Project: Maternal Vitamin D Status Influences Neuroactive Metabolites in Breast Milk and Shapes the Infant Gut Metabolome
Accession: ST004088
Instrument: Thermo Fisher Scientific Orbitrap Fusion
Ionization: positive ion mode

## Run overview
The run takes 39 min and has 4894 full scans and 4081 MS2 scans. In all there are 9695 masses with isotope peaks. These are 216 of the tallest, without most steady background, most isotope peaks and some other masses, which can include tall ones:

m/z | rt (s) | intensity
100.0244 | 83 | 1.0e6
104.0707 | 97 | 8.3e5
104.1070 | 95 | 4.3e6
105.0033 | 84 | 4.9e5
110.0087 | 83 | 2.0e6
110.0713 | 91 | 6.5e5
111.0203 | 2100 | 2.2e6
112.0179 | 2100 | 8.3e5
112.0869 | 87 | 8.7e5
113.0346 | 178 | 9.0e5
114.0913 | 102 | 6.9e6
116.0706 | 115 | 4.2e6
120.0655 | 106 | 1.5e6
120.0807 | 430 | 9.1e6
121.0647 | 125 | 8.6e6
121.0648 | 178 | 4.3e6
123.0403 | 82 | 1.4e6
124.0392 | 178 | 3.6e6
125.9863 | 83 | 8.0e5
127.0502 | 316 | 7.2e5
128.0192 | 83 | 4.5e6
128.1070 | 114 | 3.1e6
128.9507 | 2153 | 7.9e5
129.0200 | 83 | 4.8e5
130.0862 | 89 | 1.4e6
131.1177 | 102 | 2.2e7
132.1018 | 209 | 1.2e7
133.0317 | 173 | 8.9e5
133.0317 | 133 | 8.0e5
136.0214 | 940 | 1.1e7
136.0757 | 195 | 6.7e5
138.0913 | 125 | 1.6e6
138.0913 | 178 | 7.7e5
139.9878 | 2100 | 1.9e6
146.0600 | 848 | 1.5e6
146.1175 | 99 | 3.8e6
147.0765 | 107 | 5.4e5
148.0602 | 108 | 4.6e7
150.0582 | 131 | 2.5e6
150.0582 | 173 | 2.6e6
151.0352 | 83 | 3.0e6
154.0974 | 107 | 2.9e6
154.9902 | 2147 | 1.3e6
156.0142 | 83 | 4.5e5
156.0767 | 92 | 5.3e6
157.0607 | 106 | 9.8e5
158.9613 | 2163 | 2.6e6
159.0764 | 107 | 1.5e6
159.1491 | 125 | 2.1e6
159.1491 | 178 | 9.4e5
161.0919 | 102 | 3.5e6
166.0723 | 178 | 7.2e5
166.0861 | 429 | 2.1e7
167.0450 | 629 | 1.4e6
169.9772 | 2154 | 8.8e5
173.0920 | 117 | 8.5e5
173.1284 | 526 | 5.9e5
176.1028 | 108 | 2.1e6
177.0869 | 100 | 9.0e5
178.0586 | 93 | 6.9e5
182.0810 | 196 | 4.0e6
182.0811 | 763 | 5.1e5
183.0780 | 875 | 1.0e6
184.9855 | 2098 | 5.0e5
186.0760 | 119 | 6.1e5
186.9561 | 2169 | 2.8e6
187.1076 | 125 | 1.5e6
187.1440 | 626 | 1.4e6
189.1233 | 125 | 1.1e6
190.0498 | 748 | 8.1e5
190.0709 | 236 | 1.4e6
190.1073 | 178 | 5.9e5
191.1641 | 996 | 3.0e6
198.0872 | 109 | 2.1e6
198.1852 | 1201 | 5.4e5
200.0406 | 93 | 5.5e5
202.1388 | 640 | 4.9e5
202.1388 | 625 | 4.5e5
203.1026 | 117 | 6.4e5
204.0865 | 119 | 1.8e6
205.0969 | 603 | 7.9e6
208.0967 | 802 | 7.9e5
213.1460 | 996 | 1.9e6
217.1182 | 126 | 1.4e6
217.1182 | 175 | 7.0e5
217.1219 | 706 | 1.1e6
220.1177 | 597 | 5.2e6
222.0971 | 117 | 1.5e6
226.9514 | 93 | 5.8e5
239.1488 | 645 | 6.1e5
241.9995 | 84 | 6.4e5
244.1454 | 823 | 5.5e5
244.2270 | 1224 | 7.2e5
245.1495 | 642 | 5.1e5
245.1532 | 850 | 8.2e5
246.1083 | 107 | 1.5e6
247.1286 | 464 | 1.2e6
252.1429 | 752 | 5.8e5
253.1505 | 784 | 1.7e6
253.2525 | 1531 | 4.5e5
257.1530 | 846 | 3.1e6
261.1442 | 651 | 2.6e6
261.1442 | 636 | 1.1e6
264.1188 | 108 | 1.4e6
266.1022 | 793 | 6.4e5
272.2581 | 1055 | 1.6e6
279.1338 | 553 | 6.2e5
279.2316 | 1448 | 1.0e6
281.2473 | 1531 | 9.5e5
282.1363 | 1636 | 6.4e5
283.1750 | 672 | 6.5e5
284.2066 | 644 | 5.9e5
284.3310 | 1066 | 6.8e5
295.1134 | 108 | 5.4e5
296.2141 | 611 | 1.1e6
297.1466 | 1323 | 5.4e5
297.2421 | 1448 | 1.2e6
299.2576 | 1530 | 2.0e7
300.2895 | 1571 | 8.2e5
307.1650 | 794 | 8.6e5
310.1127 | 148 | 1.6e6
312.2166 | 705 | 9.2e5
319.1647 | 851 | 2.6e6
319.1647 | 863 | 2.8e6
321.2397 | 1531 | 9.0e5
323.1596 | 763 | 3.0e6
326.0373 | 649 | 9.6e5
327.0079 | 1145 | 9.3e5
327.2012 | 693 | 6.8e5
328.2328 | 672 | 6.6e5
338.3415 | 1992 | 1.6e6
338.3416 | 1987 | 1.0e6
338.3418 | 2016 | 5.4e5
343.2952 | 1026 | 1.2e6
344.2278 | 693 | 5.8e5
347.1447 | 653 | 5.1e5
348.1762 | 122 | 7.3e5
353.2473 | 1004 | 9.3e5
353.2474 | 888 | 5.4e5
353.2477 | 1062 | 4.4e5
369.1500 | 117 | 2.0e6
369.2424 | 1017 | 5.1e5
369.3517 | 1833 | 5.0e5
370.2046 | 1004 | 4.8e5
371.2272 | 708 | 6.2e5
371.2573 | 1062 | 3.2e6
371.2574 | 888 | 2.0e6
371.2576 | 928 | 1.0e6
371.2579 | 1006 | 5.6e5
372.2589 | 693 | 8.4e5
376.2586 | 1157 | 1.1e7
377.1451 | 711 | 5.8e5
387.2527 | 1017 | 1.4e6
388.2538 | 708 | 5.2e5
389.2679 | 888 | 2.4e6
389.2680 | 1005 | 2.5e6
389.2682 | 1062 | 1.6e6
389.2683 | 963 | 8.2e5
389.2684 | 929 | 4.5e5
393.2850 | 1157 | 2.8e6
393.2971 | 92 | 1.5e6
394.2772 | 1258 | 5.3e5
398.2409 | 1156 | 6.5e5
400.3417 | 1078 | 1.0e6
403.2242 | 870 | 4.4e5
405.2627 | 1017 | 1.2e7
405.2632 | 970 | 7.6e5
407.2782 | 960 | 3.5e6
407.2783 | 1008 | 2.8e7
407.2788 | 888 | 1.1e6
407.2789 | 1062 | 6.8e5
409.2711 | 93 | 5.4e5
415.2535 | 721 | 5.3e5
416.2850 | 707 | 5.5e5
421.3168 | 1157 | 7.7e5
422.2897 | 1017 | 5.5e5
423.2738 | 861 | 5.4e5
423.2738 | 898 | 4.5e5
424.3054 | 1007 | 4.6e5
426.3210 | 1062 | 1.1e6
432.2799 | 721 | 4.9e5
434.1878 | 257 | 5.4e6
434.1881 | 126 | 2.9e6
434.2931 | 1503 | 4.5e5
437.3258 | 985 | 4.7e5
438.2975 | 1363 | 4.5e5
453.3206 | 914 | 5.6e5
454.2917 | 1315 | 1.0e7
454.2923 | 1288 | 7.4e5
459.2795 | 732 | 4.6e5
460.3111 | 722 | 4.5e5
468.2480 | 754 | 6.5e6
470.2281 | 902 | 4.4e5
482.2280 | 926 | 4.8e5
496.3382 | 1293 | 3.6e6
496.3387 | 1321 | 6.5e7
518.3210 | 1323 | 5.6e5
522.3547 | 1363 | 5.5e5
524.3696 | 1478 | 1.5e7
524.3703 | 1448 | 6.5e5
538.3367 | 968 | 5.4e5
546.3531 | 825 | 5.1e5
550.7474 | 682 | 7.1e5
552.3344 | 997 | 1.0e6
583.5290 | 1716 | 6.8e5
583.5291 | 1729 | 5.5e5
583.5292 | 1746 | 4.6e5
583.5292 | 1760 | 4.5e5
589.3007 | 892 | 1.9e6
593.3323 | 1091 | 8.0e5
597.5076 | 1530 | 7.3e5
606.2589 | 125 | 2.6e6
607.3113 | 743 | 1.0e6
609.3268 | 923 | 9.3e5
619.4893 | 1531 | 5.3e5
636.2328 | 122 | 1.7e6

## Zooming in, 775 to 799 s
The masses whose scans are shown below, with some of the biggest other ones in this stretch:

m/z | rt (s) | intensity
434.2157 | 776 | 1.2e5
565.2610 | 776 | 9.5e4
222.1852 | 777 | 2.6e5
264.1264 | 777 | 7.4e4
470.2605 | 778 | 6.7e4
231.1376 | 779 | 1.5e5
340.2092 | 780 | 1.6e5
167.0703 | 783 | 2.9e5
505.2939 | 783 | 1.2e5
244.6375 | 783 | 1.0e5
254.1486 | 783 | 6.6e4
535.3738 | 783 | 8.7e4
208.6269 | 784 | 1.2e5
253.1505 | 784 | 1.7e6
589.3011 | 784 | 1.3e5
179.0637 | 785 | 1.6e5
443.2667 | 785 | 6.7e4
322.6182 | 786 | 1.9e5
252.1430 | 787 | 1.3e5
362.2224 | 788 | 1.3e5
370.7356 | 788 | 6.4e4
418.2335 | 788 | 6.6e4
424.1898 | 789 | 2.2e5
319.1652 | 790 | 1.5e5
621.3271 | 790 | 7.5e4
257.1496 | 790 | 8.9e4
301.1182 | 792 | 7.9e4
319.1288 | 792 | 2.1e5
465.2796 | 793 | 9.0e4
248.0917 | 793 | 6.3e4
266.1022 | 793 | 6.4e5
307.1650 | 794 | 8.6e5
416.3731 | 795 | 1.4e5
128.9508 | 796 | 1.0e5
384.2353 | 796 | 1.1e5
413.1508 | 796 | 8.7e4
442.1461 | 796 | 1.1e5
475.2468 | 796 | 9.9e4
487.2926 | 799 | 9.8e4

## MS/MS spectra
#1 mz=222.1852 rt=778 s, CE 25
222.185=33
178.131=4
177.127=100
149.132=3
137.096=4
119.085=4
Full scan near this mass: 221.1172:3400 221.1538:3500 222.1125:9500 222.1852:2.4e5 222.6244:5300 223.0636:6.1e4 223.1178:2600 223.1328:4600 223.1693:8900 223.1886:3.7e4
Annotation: The ion is C14H24NO+.
Assigned peaks:
m/z 137.096 C9H13O+ (C5H11N lost)
m/z 177.127 C12H17O+ (C2H7N lost)
m/z 222.185 precursor

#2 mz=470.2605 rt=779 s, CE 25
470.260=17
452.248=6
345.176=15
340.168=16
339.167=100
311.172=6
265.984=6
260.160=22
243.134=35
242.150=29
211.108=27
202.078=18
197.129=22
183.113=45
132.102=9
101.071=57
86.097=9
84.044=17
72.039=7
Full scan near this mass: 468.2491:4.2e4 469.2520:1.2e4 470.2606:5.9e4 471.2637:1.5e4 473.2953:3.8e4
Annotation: Ion C21H36N5O7+, likely [M+H]+ of C21H35N5O7; structure open. Likely class: Polypeptides.
Chance of each structure for C21H35N5O7 [M+H]+:
CC(C)CC(NC(=O)C(CCC(N)=O)NC(=O)C(NC(=O)C1CCC(=O)N1)C(C)C)C(=O)O (in silico), p=0.12
CCC(C)C(NC(=O)C(CCC(N)=O)NC(=O)C(NC(=O)C1CCC(=O)N1)C(C)C)C(=O)O (in silico), p=0.07
none of these, p=0.81
Assigned peaks:
m/z 84.044 C4H6NO+
m/z 86.097 C5H12N+
m/z 101.071 C4H9N2O+
m/z 132.102 C6H14NO2+
m/z 183.113 C9H15N2O2+
m/z 197.129 C10H17N2O2+
m/z 211.108 C10H15N2O3+
m/z 242.150 C11H20N3O3+
m/z 243.134 C11H19N2O4+
m/z 260.160 C11H22N3O4+
m/z 311.172 C14H23N4O4+
m/z 339.167 C15H23N4O5+
m/z 345.176 C14H25N4O6+
m/z 470.260 precursor

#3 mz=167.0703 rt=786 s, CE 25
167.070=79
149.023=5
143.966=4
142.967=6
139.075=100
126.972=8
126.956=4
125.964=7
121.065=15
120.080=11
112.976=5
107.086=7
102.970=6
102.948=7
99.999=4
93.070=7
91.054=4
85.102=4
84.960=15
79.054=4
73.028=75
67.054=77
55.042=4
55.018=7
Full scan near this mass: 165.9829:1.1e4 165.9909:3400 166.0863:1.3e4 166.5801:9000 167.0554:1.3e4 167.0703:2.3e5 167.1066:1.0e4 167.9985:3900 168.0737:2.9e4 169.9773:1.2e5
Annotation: Precursor ion composition C9H11O3+; no structure assigned.
Assigned peaks:
m/z 55.018 C3H3O+
m/z 67.054 C5H7+
m/z 73.028 C3H5O2+ (C6H6O lost)
m/z 79.054 C6H7+ (C3H4O3 lost)
m/z 91.054 C7H7+ (C2H4O3 lost)
m/z 93.070 C7H9+ (C2H2O3 lost)
m/z 121.065 C8H9O+ (CH2O2 lost)
m/z 139.075 C8H11O2+ (CO lost)
m/z 167.070 precursor

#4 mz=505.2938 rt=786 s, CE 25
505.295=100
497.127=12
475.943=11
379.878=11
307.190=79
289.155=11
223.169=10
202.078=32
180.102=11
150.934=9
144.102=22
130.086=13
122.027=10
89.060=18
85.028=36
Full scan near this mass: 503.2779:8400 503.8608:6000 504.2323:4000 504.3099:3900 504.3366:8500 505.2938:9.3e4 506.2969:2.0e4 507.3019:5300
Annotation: Tentative formulas, best first: C24H45N2O7S+, score 0.20. Fragments with one fitting formula: 144.102 C7H14NO2+, 130.086 C6H12NO2+, 89.060 C4H9O2+, 85.028 C4H5O2+. Commonly read as 89.060 (polyethylene glycol unit), though other structures fit.

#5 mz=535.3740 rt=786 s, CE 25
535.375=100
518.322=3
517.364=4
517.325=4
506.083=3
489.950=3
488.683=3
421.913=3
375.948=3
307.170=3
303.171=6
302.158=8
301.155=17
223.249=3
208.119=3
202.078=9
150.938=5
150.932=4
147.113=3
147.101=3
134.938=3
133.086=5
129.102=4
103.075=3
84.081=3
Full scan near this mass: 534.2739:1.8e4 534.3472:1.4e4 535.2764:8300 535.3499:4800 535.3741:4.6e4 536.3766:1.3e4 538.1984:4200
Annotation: Losses from the precursor: H2O to 517.364. Fragments with one fitting formula: 147.113 C6H15N2O2+, 133.086 C6H13O3+, 129.102 C6H13N2O+, 103.075 C5H11O2+, 84.081 C5H10N+. Commonly read as 133.086 (polyethylene glycol unit), 84.081 (lysine or pipecolate immonium), though other structures fit.

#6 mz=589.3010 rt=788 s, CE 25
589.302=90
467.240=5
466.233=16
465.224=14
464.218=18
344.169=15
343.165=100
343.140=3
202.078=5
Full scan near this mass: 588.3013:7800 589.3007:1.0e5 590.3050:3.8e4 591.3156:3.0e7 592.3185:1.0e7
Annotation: Tentatively C=CC1=C(C)C(CC2=NC(=Cc3[nH]c(CC4NC(=O)C(C)=C4CC)c(C)c3CCC(=O)O)C(CCC(=O)O)=C2C)NC1=O (C33H40N4O6, [M+H]+). Likely class: Tetrapyrroles and derivatives.
Chance of each structure for C33H40N4O6 [M+H]+:
C=CC1=C(C)C(CC2=NC(=Cc3[nH]c(CC4NC(=O)C(C)=C4CC)c(C)c3CCC(=O)O)C(CCC(=O)O)=C2C)NC1=O, p=0.59
none of these, p=0.41
Assigned peaks:
m/z 343.165 C19H23N2O4+
m/z 464.218 C26H30N3O5+
m/z 465.224 C26H31N3O5+•
m/z 466.233 C26H32N3O5+
m/z 589.302 precursor

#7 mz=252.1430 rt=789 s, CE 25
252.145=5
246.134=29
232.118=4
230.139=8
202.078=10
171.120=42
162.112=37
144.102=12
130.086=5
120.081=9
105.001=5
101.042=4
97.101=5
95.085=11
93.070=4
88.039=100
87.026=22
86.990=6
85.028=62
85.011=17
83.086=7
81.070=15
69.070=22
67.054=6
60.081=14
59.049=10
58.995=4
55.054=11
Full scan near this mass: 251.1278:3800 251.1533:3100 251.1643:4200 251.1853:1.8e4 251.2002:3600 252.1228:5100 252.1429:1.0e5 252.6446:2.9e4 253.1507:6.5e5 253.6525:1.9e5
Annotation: Fragments with one fitting formula: 162.112 C7H16NO3+, 144.102 C7H14NO2+, 130.086 C6H12NO2+, 120.081 C8H10N+, 95.085 C7H11+, 88.039 C3H6NO2+, 83.086 C6H11+, 81.070 C6H9+, 69.070 C5H9+, 67.054 C5H7+, 60.081 C3H10N+, 59.049 C3H7O+, 55.054 C4H7+.

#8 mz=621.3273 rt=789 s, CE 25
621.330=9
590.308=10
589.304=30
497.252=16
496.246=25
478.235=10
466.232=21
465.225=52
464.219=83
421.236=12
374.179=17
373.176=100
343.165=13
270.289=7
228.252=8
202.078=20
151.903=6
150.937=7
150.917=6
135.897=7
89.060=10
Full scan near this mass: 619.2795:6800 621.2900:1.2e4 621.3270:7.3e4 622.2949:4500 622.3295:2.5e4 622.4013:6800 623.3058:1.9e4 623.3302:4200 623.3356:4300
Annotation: Tentative formulas, best first: C34H45N4O7+, score 0.09. Fragments with one fitting formula: 89.060 C4H9O2+.

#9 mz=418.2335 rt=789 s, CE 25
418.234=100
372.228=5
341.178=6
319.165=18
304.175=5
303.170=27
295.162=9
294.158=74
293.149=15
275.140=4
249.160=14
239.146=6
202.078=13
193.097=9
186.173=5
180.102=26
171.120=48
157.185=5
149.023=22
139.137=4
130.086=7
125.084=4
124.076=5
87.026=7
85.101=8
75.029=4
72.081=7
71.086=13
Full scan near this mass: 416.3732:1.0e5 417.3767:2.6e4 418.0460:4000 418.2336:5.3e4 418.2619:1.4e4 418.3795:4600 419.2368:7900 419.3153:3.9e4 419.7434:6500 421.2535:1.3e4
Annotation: Fragments with one fitting formula: 130.086 C6H12NO2+, 124.076 C7H10NO+, 85.101 C6H13+, 72.081 C4H10N+, 71.086 C5H11+.

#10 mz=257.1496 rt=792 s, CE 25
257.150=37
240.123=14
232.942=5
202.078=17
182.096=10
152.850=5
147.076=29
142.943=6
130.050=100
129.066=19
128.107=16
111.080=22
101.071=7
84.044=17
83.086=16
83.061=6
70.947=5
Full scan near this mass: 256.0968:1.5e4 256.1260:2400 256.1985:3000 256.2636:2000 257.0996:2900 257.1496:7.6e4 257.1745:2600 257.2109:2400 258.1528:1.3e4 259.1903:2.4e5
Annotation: Ion C12H21N2O4+, likely [M+H]+ of C12H20N2O4; structure open. Likely class: Carboxylic acids and derivatives.
Chance of each structure for C12H20N2O4 [M+H]+:
N(2)-[(2E)-3-methylhex-2-enoyl]-glutamine, CCCC(C)=CC(=O)NC(CCC(N)=O)C(=O)O, p=0.17
5-amino-2-(hept-2-enoylamino)-5-oxopentanoic acid, CCCCC=CC(=O)NC(CCC(N)=O)C(=O)O (in silico), p=0.06
none of these, p=0.77
Assigned peaks:
m/z 83.061 C4H7N2+
m/z 83.086 C6H11+
m/z 84.044 C4H6NO+
m/z 101.071 C4H9N2O+
m/z 111.080 C7H11O+
m/z 128.107 C7H14NO+
m/z 129.066 C5H9N2O2+
m/z 130.050 C5H8NO3+
m/z 147.076 C5H11N2O3+
m/z 240.123 C12H18NO4+ (NH3 lost)
m/z 257.150 precursor

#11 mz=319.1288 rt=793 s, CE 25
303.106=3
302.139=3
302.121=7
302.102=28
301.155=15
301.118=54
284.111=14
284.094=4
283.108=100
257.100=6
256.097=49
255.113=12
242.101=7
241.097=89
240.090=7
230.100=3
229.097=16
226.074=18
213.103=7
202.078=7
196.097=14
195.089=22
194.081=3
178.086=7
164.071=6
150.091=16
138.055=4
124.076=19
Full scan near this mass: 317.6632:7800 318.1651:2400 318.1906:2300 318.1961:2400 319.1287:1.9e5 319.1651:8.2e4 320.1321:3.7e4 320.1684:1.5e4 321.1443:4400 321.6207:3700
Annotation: Ion C16H19N2O5+, likely [M+H]+ of C16H18N2O5; structure open.
Chance of each structure for C16H18N2O5 [M+H]+:
C=CC1=C(C)C(=O)NC1(O)C=C1NC(=O)C(CCC(=O)O)=C1C, p=0.19
C=CC1=C(C)C(=O)NC1=CC1(O)NC(=O)C(CCC(=O)O)=C1C, p=0.08
C=CC1=C(C)C(O)(C=C2NC(=O)C(CCC(=O)O)=C2C)NC1=O, p=0.06
none of these, p=0.67
Assigned peaks:
m/z 124.076 C7H10NO+
m/z 138.055 C7H8NO2+
m/z 150.091 C9H12NO+
m/z 164.071 C9H10NO2+
m/z 178.086 C10H12NO2+
m/z 195.089 C10H13NO3+•
m/z 196.097 C10H14NO3+
m/z 213.103 C13H13N2O+
m/z 226.074 C13H10N2O2+•
m/z 229.097 C13H13N2O2+ (C3H6O3 lost)
m/z 241.097 C14H13N2O2+ (C2H6O3 lost)
m/z 255.113 C15H15N2O2+ (CH2O2 + H2O lost)
m/z 256.097 C15H14NO3+ (CH5NO2 lost)
m/z 283.108 C16H15N2O3+ (2 H2O lost)
m/z 301.118 C16H17N2O4+ (H2O lost)
m/z 302.102 C16H16NO5+ (NH3 lost)

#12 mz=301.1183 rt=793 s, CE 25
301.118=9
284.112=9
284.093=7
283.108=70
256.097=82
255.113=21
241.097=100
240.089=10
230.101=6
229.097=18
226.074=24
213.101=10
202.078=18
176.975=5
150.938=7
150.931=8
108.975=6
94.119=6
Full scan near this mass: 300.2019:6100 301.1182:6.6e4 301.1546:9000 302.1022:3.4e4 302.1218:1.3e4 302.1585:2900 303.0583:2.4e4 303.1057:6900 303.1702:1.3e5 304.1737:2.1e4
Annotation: Comes out with scan 11, and together they fit one molecule, C16H18N2O5, as [M+H]+ there and [M+H-H2O]+ here. So this ion is probably C16H17N2O4+.
Assigned peaks:
m/z 213.101 C13H13N2O+ (C3H4O3 lost)
m/z 226.074 C13H10N2O2+•
m/z 229.097 C13H13N2O2+ (C3H4O2 lost)
m/z 241.097 C14H13N2O2+ (C2H4O2 lost)
m/z 255.113 C15H15N2O2+ (CH2O2 lost)
m/z 256.097 C15H14NO3+ (CH3NO lost)
m/z 283.108 C16H15N2O3+ (H2O lost)
m/z 301.118 precursor

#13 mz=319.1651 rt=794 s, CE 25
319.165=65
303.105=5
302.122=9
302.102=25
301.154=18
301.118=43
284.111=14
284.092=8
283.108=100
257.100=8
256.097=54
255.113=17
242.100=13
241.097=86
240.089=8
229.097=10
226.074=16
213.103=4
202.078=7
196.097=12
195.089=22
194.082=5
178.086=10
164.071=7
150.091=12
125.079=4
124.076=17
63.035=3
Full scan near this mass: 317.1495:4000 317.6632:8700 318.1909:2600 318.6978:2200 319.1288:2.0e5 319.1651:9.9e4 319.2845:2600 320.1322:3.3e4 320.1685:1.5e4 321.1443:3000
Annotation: Best ion formula, uncertain: C17H23N2O4+. This spectrum alone may not be enough to confirm it. The spectrum may be mixed.
Assigned peaks:
m/z 124.076 C7H10NO+
m/z 150.091 C9H12NO+
m/z 164.071 C9H10NO2+
m/z 178.086 C10H12NO2+
m/z 194.082 C10H12NO3+
m/z 195.089 C10H13NO3+•
m/z 196.097 C10H14NO3+
m/z 213.103 C13H13N2O+
m/z 229.097 C13H13N2O2+ (C4H10O2 lost)
m/z 241.097 C14H13N2O2+
m/z 255.113 C15H15N2O2+
m/z 256.097 C15H14NO3+
m/z 301.154 C17H21N2O3+ (H2O lost)
m/z 319.165 precursor

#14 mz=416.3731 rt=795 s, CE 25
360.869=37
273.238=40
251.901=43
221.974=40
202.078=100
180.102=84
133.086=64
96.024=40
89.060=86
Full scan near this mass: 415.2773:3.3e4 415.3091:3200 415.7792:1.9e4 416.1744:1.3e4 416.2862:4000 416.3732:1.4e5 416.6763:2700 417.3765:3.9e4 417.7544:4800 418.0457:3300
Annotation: Best ion formula, uncertain: C24H50NO4+.

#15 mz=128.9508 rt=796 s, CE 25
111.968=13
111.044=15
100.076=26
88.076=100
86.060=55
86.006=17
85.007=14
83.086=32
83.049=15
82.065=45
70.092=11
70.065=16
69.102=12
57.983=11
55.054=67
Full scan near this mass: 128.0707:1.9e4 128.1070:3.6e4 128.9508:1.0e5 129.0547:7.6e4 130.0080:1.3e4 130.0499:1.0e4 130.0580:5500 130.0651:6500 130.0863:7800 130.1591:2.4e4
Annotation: Unknown.

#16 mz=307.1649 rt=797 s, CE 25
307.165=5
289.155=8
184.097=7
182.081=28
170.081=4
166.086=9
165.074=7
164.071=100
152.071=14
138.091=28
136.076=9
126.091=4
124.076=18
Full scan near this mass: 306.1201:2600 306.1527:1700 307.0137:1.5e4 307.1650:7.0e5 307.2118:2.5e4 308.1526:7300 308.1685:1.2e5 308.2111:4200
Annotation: The ion is C16H23N2O4+.
Assigned peaks:
m/z 124.076 C7H10NO+
m/z 136.076 C8H10NO+
m/z 138.091 C8H12NO+
m/z 152.071 C8H10NO2+
m/z 164.071 C9H10NO2+
m/z 166.086 C9H12NO2+
m/z 182.081 C9H12NO3+
m/z 184.097 C9H14NO3+
m/z 289.155 C16H21N2O3+ (H2O lost)
m/z 307.165 precursor

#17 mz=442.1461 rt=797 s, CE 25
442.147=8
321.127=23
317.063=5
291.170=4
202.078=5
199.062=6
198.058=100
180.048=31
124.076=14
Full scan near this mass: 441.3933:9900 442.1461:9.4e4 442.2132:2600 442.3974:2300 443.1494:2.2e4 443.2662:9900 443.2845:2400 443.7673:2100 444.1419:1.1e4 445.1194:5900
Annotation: Tentative formulas, best first: C19H28N3O5S2+, score 0.76. If right, neutral C19H27N3O5S2, [M+H]+. If C19H28N3O5S2+: assigned product ions: 321.127 C16H21N2O3S+, 317.063 C12H17N2O4S2+, 291.170 C16H23N2O3+, 198.058 C9H12NO2S+, 180.048 C9H10NOS+, 124.076 C7H10NO+.

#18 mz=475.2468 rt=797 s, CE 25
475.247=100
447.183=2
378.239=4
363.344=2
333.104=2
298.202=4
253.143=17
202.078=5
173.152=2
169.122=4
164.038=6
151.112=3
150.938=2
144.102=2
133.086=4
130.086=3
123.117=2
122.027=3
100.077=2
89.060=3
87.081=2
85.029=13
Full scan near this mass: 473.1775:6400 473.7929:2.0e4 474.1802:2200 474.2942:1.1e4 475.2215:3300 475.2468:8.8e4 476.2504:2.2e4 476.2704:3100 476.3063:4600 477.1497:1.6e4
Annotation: Tentative formulas, best first: C22H39N2O7S+, score 0.68. If C22H39N2O7S+: fragments: 298.202 C16H28NO4+, 253.143 C14H21O4+, 169.122 C10H17O2+, 164.038 C5H10NO3S+, 151.112 C10H15O+, 144.102 C7H14NO2+, 133.086 C6H13O3+, 130.086 C6H12NO2+, 123.117 C9H15+, 122.027 C3H8NO2S+, 89.060 C4H9O2+, 87.081 C5H11O+, 85.029 C4H5O2+.

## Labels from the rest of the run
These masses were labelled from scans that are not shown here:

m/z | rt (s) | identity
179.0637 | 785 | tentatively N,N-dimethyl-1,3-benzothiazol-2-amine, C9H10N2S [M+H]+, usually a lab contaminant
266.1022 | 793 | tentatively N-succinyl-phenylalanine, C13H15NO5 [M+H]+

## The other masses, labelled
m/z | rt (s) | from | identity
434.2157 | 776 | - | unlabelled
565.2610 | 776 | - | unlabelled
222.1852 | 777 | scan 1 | C14H24NO+
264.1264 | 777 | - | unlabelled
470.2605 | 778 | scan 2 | probably C21H35N5O7 [M+H]+
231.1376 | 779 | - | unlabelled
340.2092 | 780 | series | likely an ethoxylated polymer, one of a series with steps of C2H4O
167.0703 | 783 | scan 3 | C9H11O3+
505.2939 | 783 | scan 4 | unlabelled
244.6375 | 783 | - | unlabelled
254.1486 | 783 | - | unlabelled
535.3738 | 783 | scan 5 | unlabelled
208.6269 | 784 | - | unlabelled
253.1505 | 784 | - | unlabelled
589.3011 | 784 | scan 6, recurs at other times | tentatively C=CC1=C(C)C(CC2=NC(=Cc3[nH]c(CC4NC(=O)C(C)=C4CC)c(C)c3CCC(=O)O)C(CCC(=O)O)=C2C)NC1=O, C33H40N4O6 [M+H]+ (perhaps background, or a peak's tail)
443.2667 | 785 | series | likely an ethoxylated polymer, one of a series with steps of C2H4O
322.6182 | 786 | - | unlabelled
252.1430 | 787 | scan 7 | unlabelled
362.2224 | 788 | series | likely an ethoxylated polymer, one of a series with steps of C2H4O
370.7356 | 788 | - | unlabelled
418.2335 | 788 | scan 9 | unlabelled
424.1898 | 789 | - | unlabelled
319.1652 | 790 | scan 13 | tentatively C17H23N2O4+ (the spectrum may be mixed)
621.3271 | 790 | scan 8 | unlabelled
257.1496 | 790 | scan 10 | probably C12H20N2O4 [M+H]+
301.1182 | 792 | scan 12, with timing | probably [M+H-H2O]+ of the molecule that gives 319.1288 (C16H18N2O5)
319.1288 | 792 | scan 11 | probably C16H18N2O5 [M+H]+
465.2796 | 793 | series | likely an ethoxylated polymer, one of a series with steps of C2H4O
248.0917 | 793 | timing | probably [M+H-H2O]+ of the molecule that gives 266.1022 (tentatively N-succinyl-phenylalanine)
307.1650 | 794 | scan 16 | C16H23N2O4+
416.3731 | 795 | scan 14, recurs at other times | tentatively C24H50NO4+ (perhaps background, or a peak's tail)
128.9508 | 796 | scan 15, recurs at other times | unlabelled (perhaps background, or a peak's tail)
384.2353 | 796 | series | likely an ethoxylated polymer, one of a series with steps of C2H4O
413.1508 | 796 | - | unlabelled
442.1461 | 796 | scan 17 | unlabelled
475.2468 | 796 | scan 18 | unlabelled
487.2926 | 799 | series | likely an ethoxylated polymer, one of a series with steps of C2H4O

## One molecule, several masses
- At 792 s, 2 masses probably come from one molecule, C16H18N2O5: 319.1288 [M+H]+ and 301.1182 [M+H-H2O]+.
- At 793 s, 2 masses probably come from one molecule, tentatively N-succinyl-phenylalanine (C13H15NO5): 266.1022 [M+H]+ and 248.0917 [M+H-H2O]+.